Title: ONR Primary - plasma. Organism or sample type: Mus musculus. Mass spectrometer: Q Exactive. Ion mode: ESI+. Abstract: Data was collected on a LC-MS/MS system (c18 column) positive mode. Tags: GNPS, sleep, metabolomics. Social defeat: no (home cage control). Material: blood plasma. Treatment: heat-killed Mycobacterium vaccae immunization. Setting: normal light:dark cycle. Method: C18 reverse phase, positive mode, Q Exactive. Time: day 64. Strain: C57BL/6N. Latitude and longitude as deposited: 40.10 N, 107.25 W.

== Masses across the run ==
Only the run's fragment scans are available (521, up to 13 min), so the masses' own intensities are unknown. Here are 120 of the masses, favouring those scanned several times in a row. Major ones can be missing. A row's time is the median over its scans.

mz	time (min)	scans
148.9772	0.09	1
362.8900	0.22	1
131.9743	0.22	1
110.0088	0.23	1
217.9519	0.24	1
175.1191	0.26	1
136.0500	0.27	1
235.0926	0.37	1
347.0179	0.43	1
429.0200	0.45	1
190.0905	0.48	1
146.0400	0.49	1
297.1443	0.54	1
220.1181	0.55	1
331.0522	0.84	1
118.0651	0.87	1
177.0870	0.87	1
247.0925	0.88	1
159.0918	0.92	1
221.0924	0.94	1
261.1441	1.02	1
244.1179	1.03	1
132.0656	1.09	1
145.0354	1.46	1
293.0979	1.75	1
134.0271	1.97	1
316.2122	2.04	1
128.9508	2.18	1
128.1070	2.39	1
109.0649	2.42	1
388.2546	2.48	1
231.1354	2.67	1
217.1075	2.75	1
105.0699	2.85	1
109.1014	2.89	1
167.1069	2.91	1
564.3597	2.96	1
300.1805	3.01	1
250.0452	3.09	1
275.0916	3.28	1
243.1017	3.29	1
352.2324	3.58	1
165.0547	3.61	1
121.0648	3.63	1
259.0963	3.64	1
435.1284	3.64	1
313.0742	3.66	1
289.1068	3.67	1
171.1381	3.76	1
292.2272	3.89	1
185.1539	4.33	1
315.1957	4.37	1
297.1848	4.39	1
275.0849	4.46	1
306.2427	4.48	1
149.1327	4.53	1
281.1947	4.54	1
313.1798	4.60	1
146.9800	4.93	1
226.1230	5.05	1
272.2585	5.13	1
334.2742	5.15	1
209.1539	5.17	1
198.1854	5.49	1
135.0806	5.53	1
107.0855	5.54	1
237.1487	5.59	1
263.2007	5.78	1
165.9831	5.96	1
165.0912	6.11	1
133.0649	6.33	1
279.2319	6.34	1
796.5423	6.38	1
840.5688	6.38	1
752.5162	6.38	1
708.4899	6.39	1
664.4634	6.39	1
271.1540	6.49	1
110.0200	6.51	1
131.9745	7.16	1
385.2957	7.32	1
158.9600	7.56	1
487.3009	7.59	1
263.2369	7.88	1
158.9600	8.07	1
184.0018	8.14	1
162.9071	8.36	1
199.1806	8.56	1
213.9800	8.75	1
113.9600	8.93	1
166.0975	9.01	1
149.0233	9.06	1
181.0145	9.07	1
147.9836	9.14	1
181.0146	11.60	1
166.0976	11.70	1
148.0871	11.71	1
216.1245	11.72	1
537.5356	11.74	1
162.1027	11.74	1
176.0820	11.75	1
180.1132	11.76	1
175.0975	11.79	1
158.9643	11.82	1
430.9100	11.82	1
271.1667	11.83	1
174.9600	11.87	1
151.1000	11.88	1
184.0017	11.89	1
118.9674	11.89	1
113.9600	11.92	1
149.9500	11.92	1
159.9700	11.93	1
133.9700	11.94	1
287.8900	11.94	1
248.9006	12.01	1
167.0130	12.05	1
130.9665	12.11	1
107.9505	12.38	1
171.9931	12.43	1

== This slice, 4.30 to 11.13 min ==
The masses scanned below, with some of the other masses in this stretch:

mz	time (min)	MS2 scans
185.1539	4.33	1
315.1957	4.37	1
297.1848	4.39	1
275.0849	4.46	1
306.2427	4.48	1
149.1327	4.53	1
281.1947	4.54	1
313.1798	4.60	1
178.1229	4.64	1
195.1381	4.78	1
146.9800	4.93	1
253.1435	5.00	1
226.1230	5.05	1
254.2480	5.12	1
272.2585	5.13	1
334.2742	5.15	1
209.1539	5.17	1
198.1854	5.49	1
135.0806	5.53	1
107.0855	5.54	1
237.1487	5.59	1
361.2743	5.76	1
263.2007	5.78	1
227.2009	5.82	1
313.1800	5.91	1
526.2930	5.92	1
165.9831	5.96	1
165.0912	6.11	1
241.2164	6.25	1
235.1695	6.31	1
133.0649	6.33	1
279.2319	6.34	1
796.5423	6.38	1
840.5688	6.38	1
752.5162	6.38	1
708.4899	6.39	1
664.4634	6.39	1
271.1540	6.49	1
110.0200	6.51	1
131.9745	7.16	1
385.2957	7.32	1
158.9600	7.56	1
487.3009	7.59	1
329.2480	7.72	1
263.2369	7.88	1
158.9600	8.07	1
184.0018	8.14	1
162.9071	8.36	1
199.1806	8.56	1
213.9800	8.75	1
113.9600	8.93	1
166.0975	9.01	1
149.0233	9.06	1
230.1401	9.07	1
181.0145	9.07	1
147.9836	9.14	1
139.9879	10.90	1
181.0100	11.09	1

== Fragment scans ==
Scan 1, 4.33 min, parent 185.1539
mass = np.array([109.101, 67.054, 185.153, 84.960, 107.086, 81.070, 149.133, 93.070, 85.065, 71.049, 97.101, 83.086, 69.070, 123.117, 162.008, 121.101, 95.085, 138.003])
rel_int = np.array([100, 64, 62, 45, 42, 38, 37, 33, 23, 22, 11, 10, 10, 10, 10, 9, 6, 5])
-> Ion formula C11H21O2+; adduct and structure open. (p = 1.00).
Peak formulas, by exact mass:
- 185.153 C11H21O2+ precursor
- 149.133 C11H17+
- 123.117 C9H15+
- 121.101 C9H13+
- 109.101 C8H13+
- 107.086 C8H11+
- 97.101 C7H13+
- 95.085 C7H11+
- 93.070 C7H9+
- 85.065 C5H9O+
- 83.086 C6H11+
- 81.070 C6H9+
- 71.049 C4H7O+
- 69.070 C5H9+
- 67.054 C5H7+
Ranked candidates:
- undecane-2,10-dione, CC(=O)CCCCCCCC(C)=O as [M+H]+, p=11%
- 4,6-dihydroxy-9-methyldecan-2-one, CC(=O)CC(O)CC(O)CCC(C)C as [M+H-H2O]+, p=4%
- not listed, p=85%

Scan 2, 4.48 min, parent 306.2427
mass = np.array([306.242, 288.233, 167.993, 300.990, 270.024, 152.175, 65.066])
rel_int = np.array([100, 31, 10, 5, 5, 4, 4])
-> Ion formula C19H32NO2+; adduct and structure open. (p = 0.97).
Peak formulas, by exact mass:
- 306.242 C19H32NO2+ precursor
- 288.233 C19H30NO+

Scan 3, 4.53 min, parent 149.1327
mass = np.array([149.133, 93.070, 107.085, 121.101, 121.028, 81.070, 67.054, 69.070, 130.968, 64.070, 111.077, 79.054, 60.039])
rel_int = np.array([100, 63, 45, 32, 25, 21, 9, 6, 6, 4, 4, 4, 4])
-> Ion formula C11H17+; adduct and structure open. (p = 1.00).
Peak formulas, by exact mass:
- 149.133 C11H17+ precursor
- 121.101 C9H13+
- 107.085 C8H11+
- 93.070 C7H9+
- 81.070 C6H9+
- 79.054 C6H7+
- 69.070 C5H9+
- 67.054 C5H7+

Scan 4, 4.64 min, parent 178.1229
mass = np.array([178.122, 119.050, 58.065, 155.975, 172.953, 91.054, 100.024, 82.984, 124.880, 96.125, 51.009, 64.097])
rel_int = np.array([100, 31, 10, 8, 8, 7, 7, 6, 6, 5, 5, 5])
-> Ion formula C11H16NO+; adduct and structure open.

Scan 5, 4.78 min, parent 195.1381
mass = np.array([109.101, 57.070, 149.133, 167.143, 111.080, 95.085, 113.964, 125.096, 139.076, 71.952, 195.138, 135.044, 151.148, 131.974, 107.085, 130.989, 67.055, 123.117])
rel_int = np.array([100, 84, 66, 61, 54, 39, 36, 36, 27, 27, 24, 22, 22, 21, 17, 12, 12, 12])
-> Ion formula C12H19O2+; adduct and structure open. (p = 1.00).
Peak formulas, by exact mass:
- 195.138 C12H19O2+ precursor
- 167.143 C11H19O+
- 151.148 C11H19+
- 149.133 C11H17+
- 139.076 C8H11O2+
- 125.096 C8H13O+
- 123.117 C9H15+
- 111.080 C7H11O+
- 109.101 C8H13+
- 107.085 C8H11+
- 95.085 C7H11+
- 67.055 C5H7+
- 57.070 C4H9+

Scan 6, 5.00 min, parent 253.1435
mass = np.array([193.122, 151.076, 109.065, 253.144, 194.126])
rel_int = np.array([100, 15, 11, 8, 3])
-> C14H21O4+; most likely C14H20O4 as [M+H]+. No structure assigned. (p = 0.97).
Peak formulas, by exact mass:
- 253.144 C14H21O4+ precursor
- 193.122 C12H17O2+
- 151.076 C9H11O2+
- 109.065 C7H9O+

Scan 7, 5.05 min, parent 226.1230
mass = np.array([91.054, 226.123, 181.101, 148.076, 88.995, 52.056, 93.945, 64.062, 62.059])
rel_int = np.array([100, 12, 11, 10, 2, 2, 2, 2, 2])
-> Ion formula C15H16NO+; adduct and structure open. (p = 1.00).
Peak formulas, by exact mass:
- 226.123 C15H16NO+ precursor
- 181.101 C14H13+
- 148.076 C9H10NO+
- 91.054 C7H7+

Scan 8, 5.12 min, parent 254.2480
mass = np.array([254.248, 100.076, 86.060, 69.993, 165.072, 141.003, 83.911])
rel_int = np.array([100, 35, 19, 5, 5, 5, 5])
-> Ion formula C16H32NO+; adduct and structure open. (p = 0.97).
Peak formulas, by exact mass:
- 254.248 C16H32NO+ precursor
- 100.076 C5H10NO+
- 86.060 C4H8NO+

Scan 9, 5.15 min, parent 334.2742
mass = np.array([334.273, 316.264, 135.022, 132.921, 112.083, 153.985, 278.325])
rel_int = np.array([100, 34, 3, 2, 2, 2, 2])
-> Ion formula C21H36NO2+; adduct and structure open. (p = 0.97).
Peak formulas, by exact mass:
- 334.273 C21H36NO2+ precursor
- 316.264 C21H34NO+

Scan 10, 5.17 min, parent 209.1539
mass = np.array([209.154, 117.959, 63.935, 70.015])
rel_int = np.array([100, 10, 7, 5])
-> Best ion formula, uncertain: C13H21O2+.

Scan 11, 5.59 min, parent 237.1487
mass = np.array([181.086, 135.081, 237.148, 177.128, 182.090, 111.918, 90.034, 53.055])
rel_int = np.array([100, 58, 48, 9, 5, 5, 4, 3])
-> Ion formula C14H21O3+; adduct and structure open. (p = 1.00).
Peak formulas, by exact mass:
- 237.148 C14H21O3+ precursor
- 181.086 C10H13O3+
- 177.128 C12H17O+
- 135.081 C9H11O+

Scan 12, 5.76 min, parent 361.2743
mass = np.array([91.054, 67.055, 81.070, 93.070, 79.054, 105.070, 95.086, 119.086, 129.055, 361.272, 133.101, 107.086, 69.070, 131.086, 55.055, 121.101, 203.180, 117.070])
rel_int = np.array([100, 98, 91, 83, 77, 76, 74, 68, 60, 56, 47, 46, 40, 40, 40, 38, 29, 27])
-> Ion formula C23H37O3+; adduct and structure open. (p = 1.00).
Peak formulas, by exact mass:
- 361.272 C23H37O3+ precursor
- 203.180 C15H23+
- 133.101 C10H13+
- 131.086 C10H11+
- 129.055 C6H9O3+
- 121.101 C9H13+
- 119.086 C9H11+
- 117.070 C9H9+
- 107.086 C8H11+
- 105.070 C8H9+
- 95.086 C7H11+
- 93.070 C7H9+
- 91.054 C7H7+
- 81.070 C6H9+
- 79.054 C6H7+
- 69.070 C5H9+
- 67.055 C5H7+
- 55.055 C4H7+

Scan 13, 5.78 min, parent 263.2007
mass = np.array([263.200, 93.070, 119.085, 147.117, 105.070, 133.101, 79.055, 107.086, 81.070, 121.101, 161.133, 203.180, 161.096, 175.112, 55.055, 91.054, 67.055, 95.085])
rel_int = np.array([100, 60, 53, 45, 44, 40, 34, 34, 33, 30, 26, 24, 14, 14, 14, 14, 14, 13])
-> Ion formula C17H27O2+; adduct and structure open. (p = 1.00).
Peak formulas, by exact mass:
- 263.200 C17H27O2+ precursor
- 203.180 C15H23+
- 175.112 C12H15O+
- 161.133 C12H17+
- 161.096 C11H13O+
- 147.117 C11H15+
- 133.101 C10H13+
- 121.101 C9H13+
- 119.085 C9H11+
- 107.086 C8H11+
- 105.070 C8H9+
- 95.085 C7H11+
- 93.070 C7H9+
- 91.054 C7H7+
- 81.070 C6H9+
- 79.055 C6H7+
- 67.055 C5H7+
- 55.055 C4H7+

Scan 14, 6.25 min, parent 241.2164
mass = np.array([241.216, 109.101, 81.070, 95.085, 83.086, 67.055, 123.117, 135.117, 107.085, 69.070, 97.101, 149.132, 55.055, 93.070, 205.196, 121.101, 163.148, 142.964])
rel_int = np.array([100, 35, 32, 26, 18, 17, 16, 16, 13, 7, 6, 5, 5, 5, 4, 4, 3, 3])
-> Ion formula C15H29O2+; adduct and structure open. (p = 1.00).
Peak formulas, by exact mass:
- 241.216 C15H29O2+ precursor
- 205.196 C15H25+
- 163.148 C12H19+
- 123.117 C9H15+
- 121.101 C9H13+
- 109.101 C8H13+
- 107.085 C8H11+
- 97.101 C7H13+
- 95.085 C7H11+
- 93.070 C7H9+
- 83.086 C6H11+
- 81.070 C6H9+
- 69.070 C5H9+
- 67.055 C5H7+
- 55.055 C4H7+

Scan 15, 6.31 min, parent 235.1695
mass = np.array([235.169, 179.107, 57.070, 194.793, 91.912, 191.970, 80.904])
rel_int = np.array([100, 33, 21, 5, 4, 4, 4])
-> C15H23O2+; most likely C15H22O2 as [M+H]+. No structure assigned. (p = 0.96).
Peak formulas, by exact mass:
- 235.169 C15H23O2+ precursor
- 179.107 C11H15O2+
- 57.070 C4H9+
Ranked candidates for C15H22O2 [M+H]+:
- 3,5-Ditert-butyl-4-hydroxybenzaldehyde, CC(C)(C)c1cc(C=O)cc(C(C)(C)C)c1O, p=46%
- 3,5-Di-tert-butylsalicylaldehyde, CC(C)(C)c1cc(C=O)c(O)c(C(C)(C)C)c1, p=7%
- not listed, p=47%

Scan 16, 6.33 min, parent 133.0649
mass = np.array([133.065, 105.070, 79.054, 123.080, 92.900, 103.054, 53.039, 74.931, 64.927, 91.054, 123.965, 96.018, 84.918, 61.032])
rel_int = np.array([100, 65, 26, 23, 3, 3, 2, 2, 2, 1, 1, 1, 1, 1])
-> Ion formula C9H9O+; adduct and structure open. (p = 1.00). Likely class: Benzene and substituted derivatives.
Peak formulas, by exact mass:
- 133.065 C9H9O+ precursor
- 105.070 C8H9+
- 103.054 C8H7+
- 79.054 C6H7+

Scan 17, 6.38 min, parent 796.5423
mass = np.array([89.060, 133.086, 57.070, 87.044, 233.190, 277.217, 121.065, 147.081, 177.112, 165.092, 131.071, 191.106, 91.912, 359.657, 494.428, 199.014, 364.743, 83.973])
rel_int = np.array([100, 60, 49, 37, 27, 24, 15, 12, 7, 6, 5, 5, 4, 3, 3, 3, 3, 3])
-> C40H78NO14+; most likely C40H74O14 as [M+NH4]+. No structure assigned. (p = 0.96). Likely class: Benzene and substituted derivatives.
Peak formulas, by exact mass:
- 277.217 C18H29O2+
- 233.190 C16H25O+
- 191.106 C12H15O2+
- 177.112 C8H17O4+
- 165.092 C10H13O2+
- 147.081 C10H11O+
- 133.086 C6H13O3+
- 131.071 C6H11O3+
- 121.065 C8H9O+
- 89.060 C4H9O2+
- 87.044 C4H7O2+
- 57.070 C4H9+
Ranked candidates for C40H74O14 [M+NH4]+:
- Triton X-100.13, CC(C)(C)CC(C)(C)c1ccc(OCCOCCOCCOCCOCCOCCOCCOCCOCCOCCOCCOCCOCCO)cc1, p=48%
- CCCCCCCCc1ccc(OCCOCCOCCOCCOCCOCCOCCOCCOCCOCCOCCOCCOCCO)cc1, p=15%
- not listed, p=37%

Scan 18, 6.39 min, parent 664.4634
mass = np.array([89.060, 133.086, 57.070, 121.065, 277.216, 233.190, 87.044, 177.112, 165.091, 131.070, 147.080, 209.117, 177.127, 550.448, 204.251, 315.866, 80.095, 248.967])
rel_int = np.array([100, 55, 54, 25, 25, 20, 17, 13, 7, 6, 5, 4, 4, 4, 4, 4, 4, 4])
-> C34H66NO11+; most likely C34H62O11 as [M+NH4]+. No structure assigned. (p = 0.97).
Peak formulas, by exact mass:
- 277.216 C18H29O2+
- 233.190 C16H25O+
- 209.117 C12H17O3+
- 177.127 C12H17O+
- 177.112 C8H17O4+
- 165.091 C10H13O2+
- 147.080 C10H11O+
- 133.086 C6H13O3+
- 131.070 C6H11O3+
- 121.065 C8H9O+
- 89.060 C4H9O2+
- 87.044 C4H7O2+
- 57.070 C4H9+
Ranked candidates for C34H62O11 [M+NH4]+:
- Oxtoxynol-10, CC(C)(C)CC(C)(C)c1ccc(OCCOCCOCCOCCOCCOCCOCCOCCOCCOCCO)cc1, p=48%
- CCCCCCCCc1ccc(OCCOCCOCCOCCOCCOCCOCCOCCOCCOCCO)cc1, p=10%
- not listed, p=42%

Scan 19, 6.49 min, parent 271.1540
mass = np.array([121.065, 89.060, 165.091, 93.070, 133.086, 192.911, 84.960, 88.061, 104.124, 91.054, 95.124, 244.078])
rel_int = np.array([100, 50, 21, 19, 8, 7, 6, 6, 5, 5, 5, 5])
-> Ion formula C14H23O5+; adduct and structure open. (p = 1.00). Likely class: Phenol ethers. May be an in-source fragment.
Peak formulas, by exact mass:
- 165.091 C10H13O2+
- 133.086 C6H13O3+
- 121.065 C8H9O+
- 93.070 C7H9+
- 91.054 C7H7+
- 89.060 C4H9O2+

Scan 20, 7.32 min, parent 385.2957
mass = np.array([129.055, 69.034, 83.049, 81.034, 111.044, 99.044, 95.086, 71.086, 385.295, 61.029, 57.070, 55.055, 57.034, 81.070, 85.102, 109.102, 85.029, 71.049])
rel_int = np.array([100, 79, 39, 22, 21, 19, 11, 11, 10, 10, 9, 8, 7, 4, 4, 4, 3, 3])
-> [M+H-H2O]+ of C22H42O6; a weak lead is Span 40, CCCCCCCCCCCCCCCC(=O)OCC(O)C1OCC(O)C1O or something close to it. (p = 0.64). Likely class: Fatty Acyls.
Peak formulas, by exact mass:
- 385.295 C22H41O5+ precursor
- 129.055 C6H9O3+
- 111.044 C6H7O2+
- 99.044 C5H7O2+
- 95.086 C7H11+
- 83.049 C5H7O+
- 81.070 C6H9+
- 81.034 C5H5O+
- 71.086 C5H11+
- 69.034 C4H5O+
- 61.029 C2H5O2+
- 57.070 C4H9+
- 57.034 C3H5O+
- 55.055 C4H7+

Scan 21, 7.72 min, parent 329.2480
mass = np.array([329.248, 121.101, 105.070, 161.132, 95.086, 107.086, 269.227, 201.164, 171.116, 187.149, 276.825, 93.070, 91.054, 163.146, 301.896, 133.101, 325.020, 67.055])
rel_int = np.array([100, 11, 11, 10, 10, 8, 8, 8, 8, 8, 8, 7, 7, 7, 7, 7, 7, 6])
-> A weak lead: FA 22:5;O, C22H34O3, [M+H-H2O]+. (p = 0.65).
Peak formulas, by exact mass:
- 329.248 C22H33O2+ precursor
- 269.227 C20H29+
- 201.164 C15H21+
- 187.149 C14H19+
- 171.116 C13H15+
- 161.132 C12H17+
- 133.101 C10H13+
- 121.101 C9H13+
- 107.086 C8H11+
- 105.070 C8H9+
- 95.086 C7H11+
- 93.070 C7H9+
- 91.054 C7H7+
- 67.055 C5H7+

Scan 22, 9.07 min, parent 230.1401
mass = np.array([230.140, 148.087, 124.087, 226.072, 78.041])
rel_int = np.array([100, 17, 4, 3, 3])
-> C12H16N5+; most likely C12H15N5 as [M+H]+. No structure assigned. (p = 0.84).
Peak formulas, by exact mass:
- 230.140 C12H16N5+ precursor
- 148.087 C8H10N3+
- 124.087 C6H10N3+

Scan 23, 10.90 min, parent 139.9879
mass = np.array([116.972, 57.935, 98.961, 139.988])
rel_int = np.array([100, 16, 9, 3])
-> Likely inorganic or metal-containing ion. (p = 0.80)

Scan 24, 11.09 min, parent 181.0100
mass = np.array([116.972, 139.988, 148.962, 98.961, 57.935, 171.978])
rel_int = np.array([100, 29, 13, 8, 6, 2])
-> Likely inorganic or metal-containing ion. (p = 0.80)

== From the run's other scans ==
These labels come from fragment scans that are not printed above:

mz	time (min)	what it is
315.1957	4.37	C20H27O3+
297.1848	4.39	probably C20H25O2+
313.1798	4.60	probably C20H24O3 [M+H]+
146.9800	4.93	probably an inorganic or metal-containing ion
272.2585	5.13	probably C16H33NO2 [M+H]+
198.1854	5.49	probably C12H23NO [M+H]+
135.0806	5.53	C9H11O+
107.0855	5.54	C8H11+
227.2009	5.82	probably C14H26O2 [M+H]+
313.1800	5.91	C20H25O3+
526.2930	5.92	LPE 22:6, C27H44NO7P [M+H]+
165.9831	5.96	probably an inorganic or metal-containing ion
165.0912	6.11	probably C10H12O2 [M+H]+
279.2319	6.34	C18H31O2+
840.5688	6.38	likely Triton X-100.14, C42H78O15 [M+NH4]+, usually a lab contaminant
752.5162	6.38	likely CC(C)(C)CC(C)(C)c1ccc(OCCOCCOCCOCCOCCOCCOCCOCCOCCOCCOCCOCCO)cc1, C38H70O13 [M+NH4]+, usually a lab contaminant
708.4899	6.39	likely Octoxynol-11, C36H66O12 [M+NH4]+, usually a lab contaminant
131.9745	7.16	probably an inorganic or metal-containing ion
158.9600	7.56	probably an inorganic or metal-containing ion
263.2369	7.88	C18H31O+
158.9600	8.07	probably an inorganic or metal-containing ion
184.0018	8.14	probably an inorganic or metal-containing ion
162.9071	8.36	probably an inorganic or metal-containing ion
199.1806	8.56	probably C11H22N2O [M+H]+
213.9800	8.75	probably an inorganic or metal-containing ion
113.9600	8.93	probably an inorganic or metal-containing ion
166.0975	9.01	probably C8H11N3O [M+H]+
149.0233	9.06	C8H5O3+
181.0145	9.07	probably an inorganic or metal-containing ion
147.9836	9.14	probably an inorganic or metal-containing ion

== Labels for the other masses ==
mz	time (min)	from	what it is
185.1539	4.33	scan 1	C11H21O2+
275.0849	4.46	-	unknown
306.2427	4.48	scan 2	C19H32NO2+
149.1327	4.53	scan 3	C11H17+
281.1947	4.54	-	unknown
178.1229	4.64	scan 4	probably C11H16NO+
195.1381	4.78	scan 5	C12H19O2+
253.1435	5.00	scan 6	probably C14H20O4 [M+H]+
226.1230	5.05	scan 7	C15H16NO+
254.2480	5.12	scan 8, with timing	probably [M+H-H2O]+ of the molecule that gives 272.2585 (C16H33NO2)
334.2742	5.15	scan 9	C21H36NO2+
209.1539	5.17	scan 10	tentatively C13H21O2+
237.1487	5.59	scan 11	C14H21O3+
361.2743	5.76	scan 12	C23H37O3+
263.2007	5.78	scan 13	C17H27O2+
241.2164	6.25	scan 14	C15H29O2+
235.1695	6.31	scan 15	probably C15H22O2 [M+H]+
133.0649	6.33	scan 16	C9H9O+
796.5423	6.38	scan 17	probably C40H74O14 [M+NH4]+
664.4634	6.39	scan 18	probably C34H62O11 [M+NH4]+
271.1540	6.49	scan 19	C14H23O5+
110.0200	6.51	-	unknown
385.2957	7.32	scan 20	tentatively Span 40 or an isomer, C22H42O6 [M+H-H2O]+, usually a lab contaminant
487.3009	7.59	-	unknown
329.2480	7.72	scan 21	tentatively FA 22:5;O, C22H34O3 [M+H-H2O]+
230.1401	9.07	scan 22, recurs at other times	probably C12H15N5 [M+H]+ (perhaps background, or a peak's tail)
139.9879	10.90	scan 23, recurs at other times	probably an inorganic or metal-containing ion (perhaps background, or a peak's tail)
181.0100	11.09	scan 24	probably an inorganic or metal-containing ion

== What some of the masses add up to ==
- At 5.13 min, 2 masses probably come from one molecule, C16H33NO2: 272.2585 [M+H]+ and 254.2480 [M+H-H2O]+.